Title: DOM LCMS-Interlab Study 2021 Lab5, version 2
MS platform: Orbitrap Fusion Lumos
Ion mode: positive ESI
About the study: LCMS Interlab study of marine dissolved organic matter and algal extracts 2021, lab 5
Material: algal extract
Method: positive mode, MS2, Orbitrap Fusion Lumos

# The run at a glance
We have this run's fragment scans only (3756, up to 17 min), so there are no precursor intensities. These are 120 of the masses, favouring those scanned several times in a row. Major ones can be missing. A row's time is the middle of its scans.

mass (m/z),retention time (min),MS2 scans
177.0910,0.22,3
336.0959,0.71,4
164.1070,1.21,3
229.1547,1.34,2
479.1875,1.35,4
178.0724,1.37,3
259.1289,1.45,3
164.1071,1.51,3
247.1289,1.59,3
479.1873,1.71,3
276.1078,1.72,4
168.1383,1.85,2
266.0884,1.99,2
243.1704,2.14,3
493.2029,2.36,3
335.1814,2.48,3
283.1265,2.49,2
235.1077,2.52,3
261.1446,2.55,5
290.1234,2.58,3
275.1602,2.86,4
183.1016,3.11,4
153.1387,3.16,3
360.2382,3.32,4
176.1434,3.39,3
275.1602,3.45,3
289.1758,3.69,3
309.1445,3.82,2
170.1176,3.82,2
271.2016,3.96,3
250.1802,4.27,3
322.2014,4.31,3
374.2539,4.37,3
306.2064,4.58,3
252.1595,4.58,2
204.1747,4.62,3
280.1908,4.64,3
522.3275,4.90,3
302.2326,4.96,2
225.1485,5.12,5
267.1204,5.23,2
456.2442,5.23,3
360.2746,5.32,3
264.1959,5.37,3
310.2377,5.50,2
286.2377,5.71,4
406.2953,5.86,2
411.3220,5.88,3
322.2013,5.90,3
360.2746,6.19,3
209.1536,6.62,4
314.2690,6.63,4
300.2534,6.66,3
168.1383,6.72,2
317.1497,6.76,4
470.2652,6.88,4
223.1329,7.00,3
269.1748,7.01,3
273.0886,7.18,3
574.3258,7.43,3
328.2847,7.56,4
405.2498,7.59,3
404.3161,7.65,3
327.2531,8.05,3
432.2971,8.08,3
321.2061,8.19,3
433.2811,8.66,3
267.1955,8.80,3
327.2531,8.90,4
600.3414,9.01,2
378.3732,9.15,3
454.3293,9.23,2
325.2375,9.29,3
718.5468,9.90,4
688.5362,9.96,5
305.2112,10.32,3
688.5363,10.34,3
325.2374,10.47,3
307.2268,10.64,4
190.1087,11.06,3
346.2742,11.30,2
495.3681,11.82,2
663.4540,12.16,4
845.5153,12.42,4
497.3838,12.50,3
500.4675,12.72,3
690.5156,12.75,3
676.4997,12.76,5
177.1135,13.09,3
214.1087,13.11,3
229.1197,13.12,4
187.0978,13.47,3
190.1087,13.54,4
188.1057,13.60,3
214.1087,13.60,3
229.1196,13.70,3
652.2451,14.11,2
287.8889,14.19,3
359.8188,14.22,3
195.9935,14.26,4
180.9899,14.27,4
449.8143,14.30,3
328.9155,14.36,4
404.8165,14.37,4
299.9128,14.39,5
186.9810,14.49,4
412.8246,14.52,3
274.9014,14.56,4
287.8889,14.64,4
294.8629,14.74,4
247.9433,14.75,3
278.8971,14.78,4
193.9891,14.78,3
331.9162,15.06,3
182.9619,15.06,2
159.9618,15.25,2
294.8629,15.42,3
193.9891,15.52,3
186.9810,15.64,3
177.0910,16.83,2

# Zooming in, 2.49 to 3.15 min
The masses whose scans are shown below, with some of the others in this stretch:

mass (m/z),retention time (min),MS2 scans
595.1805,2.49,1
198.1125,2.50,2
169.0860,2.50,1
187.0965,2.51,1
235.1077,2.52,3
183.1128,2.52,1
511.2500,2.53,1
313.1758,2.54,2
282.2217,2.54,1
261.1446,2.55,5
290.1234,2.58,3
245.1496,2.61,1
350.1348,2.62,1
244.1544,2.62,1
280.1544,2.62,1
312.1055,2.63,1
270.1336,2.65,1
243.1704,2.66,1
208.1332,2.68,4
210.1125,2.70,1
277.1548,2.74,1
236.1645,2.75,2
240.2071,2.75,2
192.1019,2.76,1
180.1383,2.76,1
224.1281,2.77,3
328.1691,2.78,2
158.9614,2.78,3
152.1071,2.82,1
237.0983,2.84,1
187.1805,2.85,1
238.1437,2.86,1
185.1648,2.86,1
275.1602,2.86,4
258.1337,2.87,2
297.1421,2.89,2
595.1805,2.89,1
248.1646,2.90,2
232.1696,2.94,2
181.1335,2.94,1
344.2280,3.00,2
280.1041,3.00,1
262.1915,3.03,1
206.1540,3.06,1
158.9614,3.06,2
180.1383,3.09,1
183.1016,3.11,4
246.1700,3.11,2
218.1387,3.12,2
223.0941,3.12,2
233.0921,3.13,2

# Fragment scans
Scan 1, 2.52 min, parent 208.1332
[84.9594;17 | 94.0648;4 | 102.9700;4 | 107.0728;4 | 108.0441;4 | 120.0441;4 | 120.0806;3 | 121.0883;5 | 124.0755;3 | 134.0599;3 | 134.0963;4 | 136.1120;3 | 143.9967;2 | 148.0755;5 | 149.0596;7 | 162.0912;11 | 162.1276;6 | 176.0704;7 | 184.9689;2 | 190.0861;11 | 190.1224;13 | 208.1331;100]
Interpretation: Best ion formula, uncertain: C12H18NO2+. Estimated probability 0.82.
Peak formulas, by exact mass:
208.1331: precursor
190.1224: C12H16NO+
162.1276: C11H16N+
162.0912: C10H12NO+
149.0596: C9H9O2+
148.0755: C9H10NO+
136.1120: C9H14N+
134.0963: C9H12N+
134.0599: C8H8NO+
124.0755: C7H10NO+
121.0883: C8H11N+•
120.0806: C8H10N+
120.0441: C7H6NO+
108.0441: C6H6NO+
107.0728: C7H9N+•
94.0648: C6H8N+

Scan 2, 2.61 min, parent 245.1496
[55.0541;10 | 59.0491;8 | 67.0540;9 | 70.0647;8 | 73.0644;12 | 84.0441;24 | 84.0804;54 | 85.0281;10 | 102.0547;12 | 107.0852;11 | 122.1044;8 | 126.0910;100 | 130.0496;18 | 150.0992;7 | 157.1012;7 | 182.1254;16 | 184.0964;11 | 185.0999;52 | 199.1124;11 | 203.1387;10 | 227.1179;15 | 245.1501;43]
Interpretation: Composition C11H21N2O4+; not identified further. Estimated probability 0.98. Class: Carboxylic acids and derivatives.
Peak formulas, by exact mass:
245.1501: precursor
203.1387: C9H19N2O3+
184.0964: C9H14NO3+
130.0496: C5H8NO3+
126.0910: C7H12NO+
107.0852: C8H11+
102.0547: C4H8NO2+
85.0281: C4H5O2+
84.0804: C5H10N+
84.0441: C4H6NO+
73.0644: C4H9O+
70.0647: C4H8N+
67.0540: C5H7+
59.0491: C3H7O+
55.0541: C4H7+

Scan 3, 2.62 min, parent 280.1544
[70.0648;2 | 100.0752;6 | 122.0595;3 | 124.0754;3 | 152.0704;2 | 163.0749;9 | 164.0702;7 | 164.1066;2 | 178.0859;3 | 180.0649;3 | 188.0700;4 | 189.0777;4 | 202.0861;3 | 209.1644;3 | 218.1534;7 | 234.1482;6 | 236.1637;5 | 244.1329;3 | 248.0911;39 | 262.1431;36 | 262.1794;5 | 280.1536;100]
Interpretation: Composition C15H22NO4+; not identified further. Estimated probability 0.99.
Peak formulas, by exact mass:
280.1536: precursor
262.1431: C15H20NO3+
244.1329: C15H18NO2+
236.1637: C14H22NO2+
234.1482: C14H20NO2+
218.1534: C14H20NO+
202.0861: C12H12NO2+
180.0649: C9H10NO3+
178.0859: C10H12NO2+
164.1066: C10H14NO+
164.0702: C9H10NO2+
163.0749: C10H11O2+
152.0704: C8H10NO2+
124.0754: C7H10NO+
122.0595: C7H8NO+
100.0752: C5H10NO+
70.0648: C4H8N+

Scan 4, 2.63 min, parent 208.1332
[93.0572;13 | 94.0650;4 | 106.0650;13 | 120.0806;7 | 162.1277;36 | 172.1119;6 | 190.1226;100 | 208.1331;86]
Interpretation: Composition C12H18NO2+; not identified further. Estimated probability 1.00.
Peak formulas, by exact mass:
208.1331: precursor
190.1226: C12H16NO+
172.1119: C12H14N+
162.1277: C11H16N+
120.0806: C8H10N+
106.0650: C7H8N+
94.0650: C6H8N+
93.0572: C6H7N+•

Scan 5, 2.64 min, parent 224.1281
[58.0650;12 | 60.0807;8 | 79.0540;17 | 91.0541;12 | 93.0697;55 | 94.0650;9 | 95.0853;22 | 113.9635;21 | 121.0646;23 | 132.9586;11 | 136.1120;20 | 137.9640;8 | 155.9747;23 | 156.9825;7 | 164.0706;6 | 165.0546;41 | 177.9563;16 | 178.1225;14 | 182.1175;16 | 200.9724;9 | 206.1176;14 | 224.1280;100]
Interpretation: Composition C12H18NO3+; not identified further. Estimated probability 0.99.
Peak formulas, by exact mass:
224.1280: precursor
206.1176: C12H16NO2+
182.1175: C10H16NO2+
178.1225: C11H16NO+
165.0546: C9H9O3+
164.0706: C9H10NO2+
136.1120: C9H14N+
121.0646: C8H9O+
95.0853: C7H11+
94.0650: C6H8N+
93.0697: C7H9+
91.0541: C7H7+
79.0540: C6H7+
60.0807: C3H10N+
58.0650: C3H8N+

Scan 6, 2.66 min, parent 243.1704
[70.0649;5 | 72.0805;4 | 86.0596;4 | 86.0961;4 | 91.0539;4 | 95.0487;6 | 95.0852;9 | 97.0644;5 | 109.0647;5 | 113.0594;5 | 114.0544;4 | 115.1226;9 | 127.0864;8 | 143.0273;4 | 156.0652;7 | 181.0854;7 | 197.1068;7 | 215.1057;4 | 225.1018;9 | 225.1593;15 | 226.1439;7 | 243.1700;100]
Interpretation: Best ion formula, uncertain: C12H23N2O3+. Estimated probability 0.79.
Peak formulas, by exact mass:
243.1700: precursor
226.1439: C12H20NO3+
225.1593: C12H21N2O2+
156.0652: C7H10NO3+
127.0864: C6H11N2O+
115.1226: C6H15N2+
114.0544: C5H8NO2+
113.0594: C6H9O2+
109.0647: C7H9O+
97.0644: C6H9O+
95.0852: C7H11+
95.0487: C6H7O+
91.0539: C7H7+
86.0961: C5H12N+
86.0596: C4H8NO+
72.0805: C4H10N+
70.0649: C4H8N+

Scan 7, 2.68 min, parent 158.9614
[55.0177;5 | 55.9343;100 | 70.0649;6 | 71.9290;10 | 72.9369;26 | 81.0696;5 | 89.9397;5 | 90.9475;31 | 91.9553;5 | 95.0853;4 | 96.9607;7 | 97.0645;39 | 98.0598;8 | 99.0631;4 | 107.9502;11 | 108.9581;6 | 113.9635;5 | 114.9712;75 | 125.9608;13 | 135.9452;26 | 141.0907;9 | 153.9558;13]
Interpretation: Reads as salt cluster ion. Estimated probability 0.80.

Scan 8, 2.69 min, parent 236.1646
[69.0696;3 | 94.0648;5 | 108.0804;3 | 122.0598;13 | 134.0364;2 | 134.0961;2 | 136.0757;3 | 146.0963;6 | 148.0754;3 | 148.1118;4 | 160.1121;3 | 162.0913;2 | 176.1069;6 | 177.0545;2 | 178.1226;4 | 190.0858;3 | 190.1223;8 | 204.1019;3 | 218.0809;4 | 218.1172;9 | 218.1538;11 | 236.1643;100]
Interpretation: Composition C14H22NO2+; not identified further. Estimated probability 0.93.
Peak formulas, by exact mass:
236.1643: precursor
218.1538: C14H20NO+
190.1223: C12H16NO+
178.1226: C11H16NO+
176.1069: C11H14NO+
162.0913: C10H12NO+
160.1121: C11H14N+
148.1118: C10H14N+
148.0754: C9H10NO+
146.0963: C10H12N+
136.0757: C8H10NO+
134.0961: C9H12N+
134.0364: C8H6O2+•
122.0598: C7H8NO+
108.0804: C7H10N+
94.0648: C6H8N+
69.0696: C5H9+

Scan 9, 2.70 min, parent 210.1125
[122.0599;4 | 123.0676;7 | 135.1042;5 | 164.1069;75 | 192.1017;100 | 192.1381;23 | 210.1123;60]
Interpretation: C11H16NO3+; most likely C11H15NO3 as [M+H]+. No structure assigned. Estimated probability 0.93.
Peak formulas, by exact mass:
210.1123: precursor
192.1017: C11H14NO2+
164.1069: C10H14NO+
122.0599: C7H8NO+

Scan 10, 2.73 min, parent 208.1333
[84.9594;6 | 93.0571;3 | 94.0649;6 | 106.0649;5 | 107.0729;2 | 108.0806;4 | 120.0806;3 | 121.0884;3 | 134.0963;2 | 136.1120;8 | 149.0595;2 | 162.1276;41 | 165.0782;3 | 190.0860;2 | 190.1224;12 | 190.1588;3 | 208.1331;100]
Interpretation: Composition C12H18NO2+; not identified further. Estimated probability 1.00.
Peak formulas, by exact mass:
208.1331: precursor
190.1224: C12H16NO+
162.1276: C11H16N+
149.0595: C9H9O2+
136.1120: C9H14N+
134.0963: C9H12N+
120.0806: C8H10N+
108.0806: C7H10N+
106.0649: C7H8N+
94.0649: C6H8N+

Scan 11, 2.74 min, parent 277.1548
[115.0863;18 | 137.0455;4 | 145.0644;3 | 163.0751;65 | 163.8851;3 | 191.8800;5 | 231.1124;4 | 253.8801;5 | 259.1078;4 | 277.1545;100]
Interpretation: Best ion formula, uncertain: C15H21N2O3+. Estimated probability 0.65.
Peak formulas, by exact mass:
277.1545: precursor
231.1124: C13H15N2O2+
163.0751: C10H11O2+
145.0644: C10H9O+
115.0863: C5H11N2O+

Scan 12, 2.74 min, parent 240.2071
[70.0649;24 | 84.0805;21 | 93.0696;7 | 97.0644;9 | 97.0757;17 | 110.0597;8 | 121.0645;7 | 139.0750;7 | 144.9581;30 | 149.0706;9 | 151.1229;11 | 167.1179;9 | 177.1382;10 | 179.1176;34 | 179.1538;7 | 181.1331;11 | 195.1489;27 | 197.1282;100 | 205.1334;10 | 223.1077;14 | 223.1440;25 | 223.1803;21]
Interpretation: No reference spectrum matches. No confident formula. Mass differences fit NH3 to 223.1803, C2H7N to 195.1489, C3H9N to 181.1331. Small ions: 167.1179 C9H15N2O+, 151.1229 C9H15N2+, 110.0597 C6H8NO+, 97.0757 C5H9N2+, 97.0644 C6H9O+, 93.0696 C7H9+, 84.0805 C5H10N+, 70.0649 C4H8N+.

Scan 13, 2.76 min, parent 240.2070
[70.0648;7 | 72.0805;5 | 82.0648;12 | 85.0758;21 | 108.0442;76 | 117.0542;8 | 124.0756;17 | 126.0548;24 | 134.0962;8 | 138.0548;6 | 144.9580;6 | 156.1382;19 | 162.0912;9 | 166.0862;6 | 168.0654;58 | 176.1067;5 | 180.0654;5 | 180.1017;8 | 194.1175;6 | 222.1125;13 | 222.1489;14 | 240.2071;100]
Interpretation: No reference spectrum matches. No confident formula. Small ions: 156.1382 C9H18NO+, 124.0756 C7H10NO+, 85.0758 C4H9N2+, 82.0648 C5H8N+, 72.0805 C4H10N+, 70.0648 C4H8N+.

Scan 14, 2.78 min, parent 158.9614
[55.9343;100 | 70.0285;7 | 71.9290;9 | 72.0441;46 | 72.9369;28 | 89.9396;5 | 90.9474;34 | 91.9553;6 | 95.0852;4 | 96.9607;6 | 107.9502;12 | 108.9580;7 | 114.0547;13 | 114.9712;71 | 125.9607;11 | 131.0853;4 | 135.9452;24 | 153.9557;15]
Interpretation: Reads as salt cluster ion. Estimated probability 0.80.

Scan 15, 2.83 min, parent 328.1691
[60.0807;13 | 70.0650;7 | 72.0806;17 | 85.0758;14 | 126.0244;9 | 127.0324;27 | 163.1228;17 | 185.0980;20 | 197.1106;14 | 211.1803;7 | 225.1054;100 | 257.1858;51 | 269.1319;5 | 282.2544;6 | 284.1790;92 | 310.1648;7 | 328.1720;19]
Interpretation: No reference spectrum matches. Ranked ion formulas (unconfirmed): C15H26N3O3S+, score 0.69. Top candidate: [M+H]+ of C15H25N3O3S. Assuming C15H26N3O3S+: assigned product ions: 284.1790 C14H26N3OS+, 269.1319 C13H21N2O2S+, 257.1858 C13H25N2O3+, 225.1054 C11H17N2OS+, 211.1803 C12H23N2O+, 197.1106 C10H17N2S+, 163.1228 C10H15N2+, 127.0324 C5H7N2S+, 85.0758 C4H9N2+, 72.0806 C4H10N+, 70.0650 C4H8N+, 60.0807 C3H10N+. Mass differences fit CO2 to 284.1790.

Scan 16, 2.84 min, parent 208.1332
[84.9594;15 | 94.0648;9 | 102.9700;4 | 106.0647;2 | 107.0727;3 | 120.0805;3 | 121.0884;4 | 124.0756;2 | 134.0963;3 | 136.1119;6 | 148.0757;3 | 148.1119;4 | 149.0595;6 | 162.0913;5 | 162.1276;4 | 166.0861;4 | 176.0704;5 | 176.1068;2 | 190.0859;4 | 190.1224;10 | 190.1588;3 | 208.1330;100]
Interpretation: Composition C12H18NO2+; not identified further. Estimated probability 1.00.
Peak formulas, by exact mass:
208.1330: precursor
190.1224: C12H16NO+
176.1068: C11H14NO+
166.0861: C9H12NO2+
162.1276: C11H16N+
162.0913: C10H12NO+
149.0595: C9H9O2+
148.1119: C10H14N+
148.0757: C9H10NO+
136.1119: C9H14N+
134.0963: C9H12N+
124.0756: C7H10NO+
121.0884: C8H11N+•
120.0805: C8H10N+
107.0727: C7H9N+•
106.0647: C7H8N+
94.0648: C6H8N+

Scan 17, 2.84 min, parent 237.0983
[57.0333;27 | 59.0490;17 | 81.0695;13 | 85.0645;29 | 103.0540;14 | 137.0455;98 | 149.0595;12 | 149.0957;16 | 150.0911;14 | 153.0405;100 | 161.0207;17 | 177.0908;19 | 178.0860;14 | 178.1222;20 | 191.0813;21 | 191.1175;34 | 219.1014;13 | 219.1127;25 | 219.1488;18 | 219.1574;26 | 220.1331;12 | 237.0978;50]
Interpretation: C10H13N4O3+; most likely C10H12N4O3 as [M+H]+. No structure assigned. Estimated probability 0.78.
Peak formulas, by exact mass:
237.0978: precursor
153.0405: C5H5N4O2+
150.0911: C9H12NO+
137.0455: C5H5N4O+
103.0540: C8H7+
85.0645: C5H9O+
81.0695: C6H9+
59.0490: C3H7O+
57.0333: C3H5O+

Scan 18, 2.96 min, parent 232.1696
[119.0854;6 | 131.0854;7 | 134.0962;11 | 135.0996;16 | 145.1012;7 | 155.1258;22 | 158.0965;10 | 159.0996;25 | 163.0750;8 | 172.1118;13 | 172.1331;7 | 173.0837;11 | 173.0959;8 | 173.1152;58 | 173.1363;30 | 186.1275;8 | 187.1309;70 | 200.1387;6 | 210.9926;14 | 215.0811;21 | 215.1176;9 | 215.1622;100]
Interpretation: Composition C15H22NO+; not identified further. A better scan would help confirm this. Much of the strong signal is not assigned to this ion.

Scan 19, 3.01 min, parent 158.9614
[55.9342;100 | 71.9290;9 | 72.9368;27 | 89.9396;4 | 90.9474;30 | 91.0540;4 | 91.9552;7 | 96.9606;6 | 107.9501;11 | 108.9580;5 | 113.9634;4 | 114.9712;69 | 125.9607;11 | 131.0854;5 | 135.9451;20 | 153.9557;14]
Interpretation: Reads as salt cluster ion. Estimated probability 0.80.

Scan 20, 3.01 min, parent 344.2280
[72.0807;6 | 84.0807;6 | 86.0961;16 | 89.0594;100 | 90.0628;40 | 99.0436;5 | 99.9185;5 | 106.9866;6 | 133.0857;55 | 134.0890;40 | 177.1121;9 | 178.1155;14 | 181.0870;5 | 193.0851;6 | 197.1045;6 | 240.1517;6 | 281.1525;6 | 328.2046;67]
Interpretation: Likely heptaethylene glycol, OCCOCCOCCOCCOCCOCCOCCO (C14H30O8, [M+NH4]+). Estimated probability 0.82. Class: Organooxygen compounds.
Structure candidates for C14H30O8 [M+NH4]+, most likely first:
heptaethylene glycol, OCCOCCOCCOCCOCCOCCOCCO (82%)
not listed (18%)
Peak formulas, by exact mass:
177.1121: C8H17O4+ from *CCOCCOCCOCCO
133.0857: C6H13O3+ from *CCOCCOCCO
99.0436: C5H7O2+
89.0594: C4H9O2+ from *CCOCCO

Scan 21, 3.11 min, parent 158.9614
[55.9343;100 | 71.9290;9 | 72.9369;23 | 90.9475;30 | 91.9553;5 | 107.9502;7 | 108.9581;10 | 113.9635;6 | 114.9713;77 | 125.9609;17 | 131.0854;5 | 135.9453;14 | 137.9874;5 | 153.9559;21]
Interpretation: Reads as salt cluster ion. Estimated probability 0.80.

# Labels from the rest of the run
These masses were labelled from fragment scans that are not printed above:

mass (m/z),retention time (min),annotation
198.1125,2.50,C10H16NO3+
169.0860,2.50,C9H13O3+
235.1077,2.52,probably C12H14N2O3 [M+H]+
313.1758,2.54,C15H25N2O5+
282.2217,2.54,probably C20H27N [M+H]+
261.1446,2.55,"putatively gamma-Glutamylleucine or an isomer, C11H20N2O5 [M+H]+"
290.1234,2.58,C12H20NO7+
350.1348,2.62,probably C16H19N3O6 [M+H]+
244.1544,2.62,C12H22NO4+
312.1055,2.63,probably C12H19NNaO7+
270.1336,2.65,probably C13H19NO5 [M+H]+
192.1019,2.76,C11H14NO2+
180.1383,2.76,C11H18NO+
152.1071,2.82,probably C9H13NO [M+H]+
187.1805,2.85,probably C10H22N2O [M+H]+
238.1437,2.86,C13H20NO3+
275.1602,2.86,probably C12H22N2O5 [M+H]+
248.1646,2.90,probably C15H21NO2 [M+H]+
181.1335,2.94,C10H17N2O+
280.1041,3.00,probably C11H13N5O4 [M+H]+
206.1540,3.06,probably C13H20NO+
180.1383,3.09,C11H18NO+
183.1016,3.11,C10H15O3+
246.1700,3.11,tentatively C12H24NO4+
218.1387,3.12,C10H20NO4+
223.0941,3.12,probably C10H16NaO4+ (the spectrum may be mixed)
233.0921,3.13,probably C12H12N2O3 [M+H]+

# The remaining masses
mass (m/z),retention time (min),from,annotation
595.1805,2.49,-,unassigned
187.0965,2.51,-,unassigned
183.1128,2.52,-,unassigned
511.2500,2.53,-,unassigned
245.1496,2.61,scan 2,C11H21N2O4+
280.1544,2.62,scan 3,C15H22NO4+
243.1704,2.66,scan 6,tentatively C12H23N2O3+
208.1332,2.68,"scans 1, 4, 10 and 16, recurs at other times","tentatively C12H18NO2+ (perhaps background, or a peak's tail)"
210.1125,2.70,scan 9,probably C11H15NO3 [M+H]+
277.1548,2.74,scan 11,tentatively C15H21N2O3+
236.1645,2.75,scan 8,C14H22NO2+
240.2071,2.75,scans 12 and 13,unassigned
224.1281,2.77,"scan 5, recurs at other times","C12H18NO3+ (perhaps background, or a peak's tail)"
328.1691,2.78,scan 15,unassigned
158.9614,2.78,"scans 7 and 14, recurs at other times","probably a salt cluster ion (perhaps background, or a peak's tail)"
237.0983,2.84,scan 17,probably C10H12N4O3 [M+H]+
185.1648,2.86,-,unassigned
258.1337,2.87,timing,probably [M+H-NH3]+ of the molecule that gives 275.1602 (C12H22N2O5)
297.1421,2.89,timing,probably [M+Na]+ of the molecule that gives 275.1602 (C12H22N2O5)
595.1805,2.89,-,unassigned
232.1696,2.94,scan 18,probably C15H22NO+ (the spectrum may be mixed)
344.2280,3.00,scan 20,"likely heptaethylene glycol, C14H30O8 [M+NH4]+, usually a lab contaminant"
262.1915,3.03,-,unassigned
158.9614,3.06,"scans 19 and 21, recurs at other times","probably a salt cluster ion (perhaps background, or a peak's tail)"

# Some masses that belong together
- At 2.86 min, 3 masses probably come from one molecule, C12H22N2O5: 275.1602 [M+H]+, 297.1421 [M+Na]+ and 258.1337 [M+H-NH3]+.